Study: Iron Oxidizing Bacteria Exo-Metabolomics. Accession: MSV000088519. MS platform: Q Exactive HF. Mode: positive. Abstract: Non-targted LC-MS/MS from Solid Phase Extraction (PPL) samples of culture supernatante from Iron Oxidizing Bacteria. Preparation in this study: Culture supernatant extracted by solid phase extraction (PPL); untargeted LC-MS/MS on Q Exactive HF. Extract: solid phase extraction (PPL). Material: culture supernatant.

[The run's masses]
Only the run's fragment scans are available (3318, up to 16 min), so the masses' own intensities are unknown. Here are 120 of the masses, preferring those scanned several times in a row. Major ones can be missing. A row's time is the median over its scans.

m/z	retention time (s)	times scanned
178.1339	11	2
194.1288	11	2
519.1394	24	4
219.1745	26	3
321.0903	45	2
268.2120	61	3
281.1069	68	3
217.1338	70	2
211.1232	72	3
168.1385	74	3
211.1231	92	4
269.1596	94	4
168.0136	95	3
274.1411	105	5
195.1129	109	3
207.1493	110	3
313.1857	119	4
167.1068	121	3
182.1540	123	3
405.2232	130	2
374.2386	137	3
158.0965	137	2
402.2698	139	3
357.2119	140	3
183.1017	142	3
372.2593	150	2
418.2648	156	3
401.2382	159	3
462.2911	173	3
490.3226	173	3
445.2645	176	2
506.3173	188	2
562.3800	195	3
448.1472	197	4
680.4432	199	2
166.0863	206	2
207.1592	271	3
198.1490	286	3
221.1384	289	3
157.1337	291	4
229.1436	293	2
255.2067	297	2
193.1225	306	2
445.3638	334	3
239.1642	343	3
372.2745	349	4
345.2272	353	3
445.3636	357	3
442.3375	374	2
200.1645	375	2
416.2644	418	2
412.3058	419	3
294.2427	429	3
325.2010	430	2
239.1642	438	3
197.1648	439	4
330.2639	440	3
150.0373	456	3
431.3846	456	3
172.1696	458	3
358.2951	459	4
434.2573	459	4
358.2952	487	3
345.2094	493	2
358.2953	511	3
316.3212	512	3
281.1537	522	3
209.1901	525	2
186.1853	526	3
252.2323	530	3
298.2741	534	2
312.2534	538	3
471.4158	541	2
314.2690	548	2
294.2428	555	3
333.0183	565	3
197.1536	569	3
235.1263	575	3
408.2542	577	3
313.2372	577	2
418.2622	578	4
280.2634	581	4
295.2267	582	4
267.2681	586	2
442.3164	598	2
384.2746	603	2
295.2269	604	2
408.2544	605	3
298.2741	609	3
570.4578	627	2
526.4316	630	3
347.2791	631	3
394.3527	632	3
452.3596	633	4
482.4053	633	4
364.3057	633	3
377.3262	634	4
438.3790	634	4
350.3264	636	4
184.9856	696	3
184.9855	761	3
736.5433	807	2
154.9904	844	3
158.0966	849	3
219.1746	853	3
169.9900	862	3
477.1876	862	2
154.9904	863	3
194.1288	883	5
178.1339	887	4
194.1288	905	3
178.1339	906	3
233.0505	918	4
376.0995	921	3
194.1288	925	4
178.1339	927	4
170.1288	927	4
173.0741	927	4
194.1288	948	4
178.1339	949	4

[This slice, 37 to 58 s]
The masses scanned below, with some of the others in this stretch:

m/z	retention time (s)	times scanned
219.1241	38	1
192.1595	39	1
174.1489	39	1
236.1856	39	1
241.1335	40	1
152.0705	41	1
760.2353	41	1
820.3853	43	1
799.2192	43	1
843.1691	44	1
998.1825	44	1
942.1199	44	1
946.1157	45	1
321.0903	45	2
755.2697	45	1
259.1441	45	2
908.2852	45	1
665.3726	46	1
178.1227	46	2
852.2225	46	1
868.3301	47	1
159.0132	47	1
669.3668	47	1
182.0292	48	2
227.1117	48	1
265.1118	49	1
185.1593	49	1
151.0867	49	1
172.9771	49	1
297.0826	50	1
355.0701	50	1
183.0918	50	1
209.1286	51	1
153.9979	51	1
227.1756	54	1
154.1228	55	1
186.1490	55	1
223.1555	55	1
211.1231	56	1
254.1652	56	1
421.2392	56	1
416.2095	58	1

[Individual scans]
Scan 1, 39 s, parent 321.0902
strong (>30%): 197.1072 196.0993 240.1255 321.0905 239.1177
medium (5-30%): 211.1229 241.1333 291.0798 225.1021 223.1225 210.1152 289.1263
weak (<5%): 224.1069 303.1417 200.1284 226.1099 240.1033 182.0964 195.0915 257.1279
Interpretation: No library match. No confident formula. Precursor loses CH2O to 291.0798, SO3 to 241.1333.

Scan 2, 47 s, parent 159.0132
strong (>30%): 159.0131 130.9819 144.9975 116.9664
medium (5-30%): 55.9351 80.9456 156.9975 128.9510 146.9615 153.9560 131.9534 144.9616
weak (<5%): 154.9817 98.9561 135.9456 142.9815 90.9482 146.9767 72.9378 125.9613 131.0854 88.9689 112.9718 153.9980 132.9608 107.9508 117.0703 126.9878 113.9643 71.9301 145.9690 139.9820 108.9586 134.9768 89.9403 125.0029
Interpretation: Likely inorganic or metal-containing ion. Estimated probability 0.80.

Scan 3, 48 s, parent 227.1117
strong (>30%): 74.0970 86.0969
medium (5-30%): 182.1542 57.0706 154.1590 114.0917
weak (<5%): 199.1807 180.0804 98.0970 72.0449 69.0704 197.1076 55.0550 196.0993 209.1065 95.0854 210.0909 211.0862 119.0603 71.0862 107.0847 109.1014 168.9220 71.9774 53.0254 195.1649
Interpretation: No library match. No confident formula. Low-mass fragments fit 74.0970 C4H12N+.

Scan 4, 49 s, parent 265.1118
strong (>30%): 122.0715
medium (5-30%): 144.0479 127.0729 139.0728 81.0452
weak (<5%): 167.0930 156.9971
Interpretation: The ion is C12H17N4OS+. Estimated probability 1.00.
Peak assignments:
81.0452 C4H5N2+ loss of C8H12N2OS
122.0715 C6H8N3+ loss of C6H9NOS
144.0479 C6H10NOS+ loss of C6H7N3

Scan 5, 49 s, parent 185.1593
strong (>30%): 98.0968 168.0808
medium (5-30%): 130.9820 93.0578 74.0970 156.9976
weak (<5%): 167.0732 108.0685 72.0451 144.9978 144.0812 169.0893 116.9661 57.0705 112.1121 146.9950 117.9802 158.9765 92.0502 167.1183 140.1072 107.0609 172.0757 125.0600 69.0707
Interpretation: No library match. No confident formula.

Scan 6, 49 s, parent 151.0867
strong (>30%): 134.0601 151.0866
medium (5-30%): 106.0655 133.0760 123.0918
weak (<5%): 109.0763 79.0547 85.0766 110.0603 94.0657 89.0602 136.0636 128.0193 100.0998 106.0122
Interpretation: The ion is C8H11N2O+. Estimated probability 0.99.
Peak assignments:
106.0655 C7H8N+ loss of CH3NO
109.0763 C6H9N2+ loss of C2H2O
123.0918 C7H11N2+ loss of CO
133.0760 C8H9N2+ loss of H2O
134.0601 C8H8NO+ loss of NH3
151.0866 C8H11N2O+ (precursor)

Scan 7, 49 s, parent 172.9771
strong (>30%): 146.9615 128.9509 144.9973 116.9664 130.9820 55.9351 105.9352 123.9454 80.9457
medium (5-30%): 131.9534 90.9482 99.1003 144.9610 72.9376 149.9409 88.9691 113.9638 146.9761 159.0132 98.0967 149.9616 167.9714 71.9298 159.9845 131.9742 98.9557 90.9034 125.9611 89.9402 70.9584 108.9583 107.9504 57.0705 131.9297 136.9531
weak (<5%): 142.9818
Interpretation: Likely inorganic or metal-containing ion. Estimated probability 0.80.

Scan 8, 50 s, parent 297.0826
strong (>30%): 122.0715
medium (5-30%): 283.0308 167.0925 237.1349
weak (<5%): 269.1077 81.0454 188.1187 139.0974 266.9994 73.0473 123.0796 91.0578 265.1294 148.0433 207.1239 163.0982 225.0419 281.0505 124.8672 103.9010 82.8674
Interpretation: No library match. No confident formula. Low-mass fragments fit 167.0925 C6H15O5+, 122.0715 C6H8N3+.

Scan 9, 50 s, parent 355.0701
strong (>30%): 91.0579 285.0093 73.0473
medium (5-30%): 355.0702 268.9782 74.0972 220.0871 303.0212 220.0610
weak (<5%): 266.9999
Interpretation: Likely siloxane background ion. Estimated probability 0.95.

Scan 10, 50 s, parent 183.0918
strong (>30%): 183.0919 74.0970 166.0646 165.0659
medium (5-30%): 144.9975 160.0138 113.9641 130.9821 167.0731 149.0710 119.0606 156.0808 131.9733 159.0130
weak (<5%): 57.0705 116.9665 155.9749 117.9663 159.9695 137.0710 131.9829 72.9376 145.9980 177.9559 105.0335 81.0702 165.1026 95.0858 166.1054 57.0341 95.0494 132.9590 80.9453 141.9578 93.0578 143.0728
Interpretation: Best ion formula, uncertain: C12H11N2+. This spectrum alone may not be enough to confirm it.

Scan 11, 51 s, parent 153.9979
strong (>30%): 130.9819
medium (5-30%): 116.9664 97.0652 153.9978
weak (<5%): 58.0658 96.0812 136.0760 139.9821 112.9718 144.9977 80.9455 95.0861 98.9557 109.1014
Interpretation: Likely inorganic or metal-containing ion. Estimated probability 0.80.

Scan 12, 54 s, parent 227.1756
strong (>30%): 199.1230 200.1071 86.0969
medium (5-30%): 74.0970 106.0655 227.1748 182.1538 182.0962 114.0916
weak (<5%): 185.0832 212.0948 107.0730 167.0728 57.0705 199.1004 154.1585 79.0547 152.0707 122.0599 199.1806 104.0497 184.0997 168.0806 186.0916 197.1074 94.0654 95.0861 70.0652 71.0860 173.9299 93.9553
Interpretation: Likely formula C12H22N2O2 ([M+H]+, ion C12H23N2O2+).

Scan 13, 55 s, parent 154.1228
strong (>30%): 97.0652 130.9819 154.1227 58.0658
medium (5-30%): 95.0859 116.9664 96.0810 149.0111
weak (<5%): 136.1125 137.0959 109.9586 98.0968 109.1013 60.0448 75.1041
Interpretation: Likely formula C9H15NO ([M+H]+, ion C9H16NO+). Estimated probability 0.81.
Peak assignments:
58.0658 C3H8N+ loss of C6H8O
95.0859 C7H11+ loss of C2H5NO
96.0810 C6H10N+ loss of C3H6O
97.0652 C6H9O+ loss of C3H7N
154.1227 C9H16NO+ (precursor)

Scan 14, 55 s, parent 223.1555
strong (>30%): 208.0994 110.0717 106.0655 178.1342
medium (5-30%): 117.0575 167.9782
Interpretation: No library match. No confident formula. Precursor loses CH3NO to 178.1342. Low-mass fragments fit 110.0717 C5H8N3+, 106.0655 C7H8N+.

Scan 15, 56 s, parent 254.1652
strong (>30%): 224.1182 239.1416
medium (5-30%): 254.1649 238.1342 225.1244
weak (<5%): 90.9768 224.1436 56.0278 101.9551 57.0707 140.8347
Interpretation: The ion is C16H20N3+. Estimated probability 0.99.
Peak assignments:
224.1182 C14H14N3+ loss of C2H6
238.1342 C15H16N3+ loss of CH4
239.1416 C15H17N3+•
254.1649 C16H20N3+ (precursor)

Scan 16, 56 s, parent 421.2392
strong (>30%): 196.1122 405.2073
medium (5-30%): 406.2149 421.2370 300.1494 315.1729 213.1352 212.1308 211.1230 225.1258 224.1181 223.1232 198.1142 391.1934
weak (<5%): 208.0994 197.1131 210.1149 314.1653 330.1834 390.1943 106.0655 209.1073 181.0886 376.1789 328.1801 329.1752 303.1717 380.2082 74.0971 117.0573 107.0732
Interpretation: Likely formula C28H28N4 ([M+H]+, ion C28H29N4+). Estimated probability 0.84.
Peak assignments:
196.1122 C14H14N+
211.1230 C14H15N2+
212.1308 C14H16N2+•
223.1232 C15H15N2+ loss of C13H14N2
224.1181 C14H14N3+ loss of C14H15N
225.1258 C14H15N3+•
391.1934 C26H23N4+ loss of C2H6
421.2370 C28H29N4+ (precursor)

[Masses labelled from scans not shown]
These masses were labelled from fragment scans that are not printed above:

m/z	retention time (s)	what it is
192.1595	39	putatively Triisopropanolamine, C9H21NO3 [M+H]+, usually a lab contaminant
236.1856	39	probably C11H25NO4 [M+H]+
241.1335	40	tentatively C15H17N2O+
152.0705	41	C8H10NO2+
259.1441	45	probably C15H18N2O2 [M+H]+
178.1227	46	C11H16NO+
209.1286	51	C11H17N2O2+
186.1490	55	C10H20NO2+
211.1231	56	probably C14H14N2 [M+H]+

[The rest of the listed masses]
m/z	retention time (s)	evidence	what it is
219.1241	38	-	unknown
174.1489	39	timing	probably [M+H-H2O]+ of the molecule that gives 192.1595 (putatively Triisopropanolamine), usually a lab contaminant
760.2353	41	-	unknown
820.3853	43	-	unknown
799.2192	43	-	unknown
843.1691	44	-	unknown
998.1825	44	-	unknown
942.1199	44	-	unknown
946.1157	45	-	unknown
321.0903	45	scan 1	unknown
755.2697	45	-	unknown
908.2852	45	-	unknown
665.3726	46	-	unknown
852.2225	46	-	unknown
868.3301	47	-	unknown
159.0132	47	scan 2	probably an inorganic or metal-containing ion
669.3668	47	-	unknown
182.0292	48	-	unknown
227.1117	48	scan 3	unknown
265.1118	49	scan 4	C12H17N4OS+
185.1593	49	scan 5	unknown
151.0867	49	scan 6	C8H11N2O+
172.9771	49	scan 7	probably an inorganic or metal-containing ion
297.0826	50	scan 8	unknown
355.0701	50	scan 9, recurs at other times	probably a siloxane background ion (perhaps background, or a peak's tail)
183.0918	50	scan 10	tentatively C12H11N2+
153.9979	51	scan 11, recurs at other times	probably an inorganic or metal-containing ion (perhaps background, or a peak's tail)
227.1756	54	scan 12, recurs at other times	probably C12H22N2O2 [M+H]+ (perhaps background, or a peak's tail)
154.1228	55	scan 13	probably C9H15NO [M+H]+
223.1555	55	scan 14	unknown
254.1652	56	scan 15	C16H20N3+
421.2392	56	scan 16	probably C28H28N4 [M+H]+
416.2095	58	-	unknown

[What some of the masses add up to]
- At 39 s, 2 masses probably come from one molecule, putatively Triisopropanolamine (C9H21NO3), usually a lab contaminant: 192.1595 [M+H]+ and 174.1489 [M+H-H2O]+.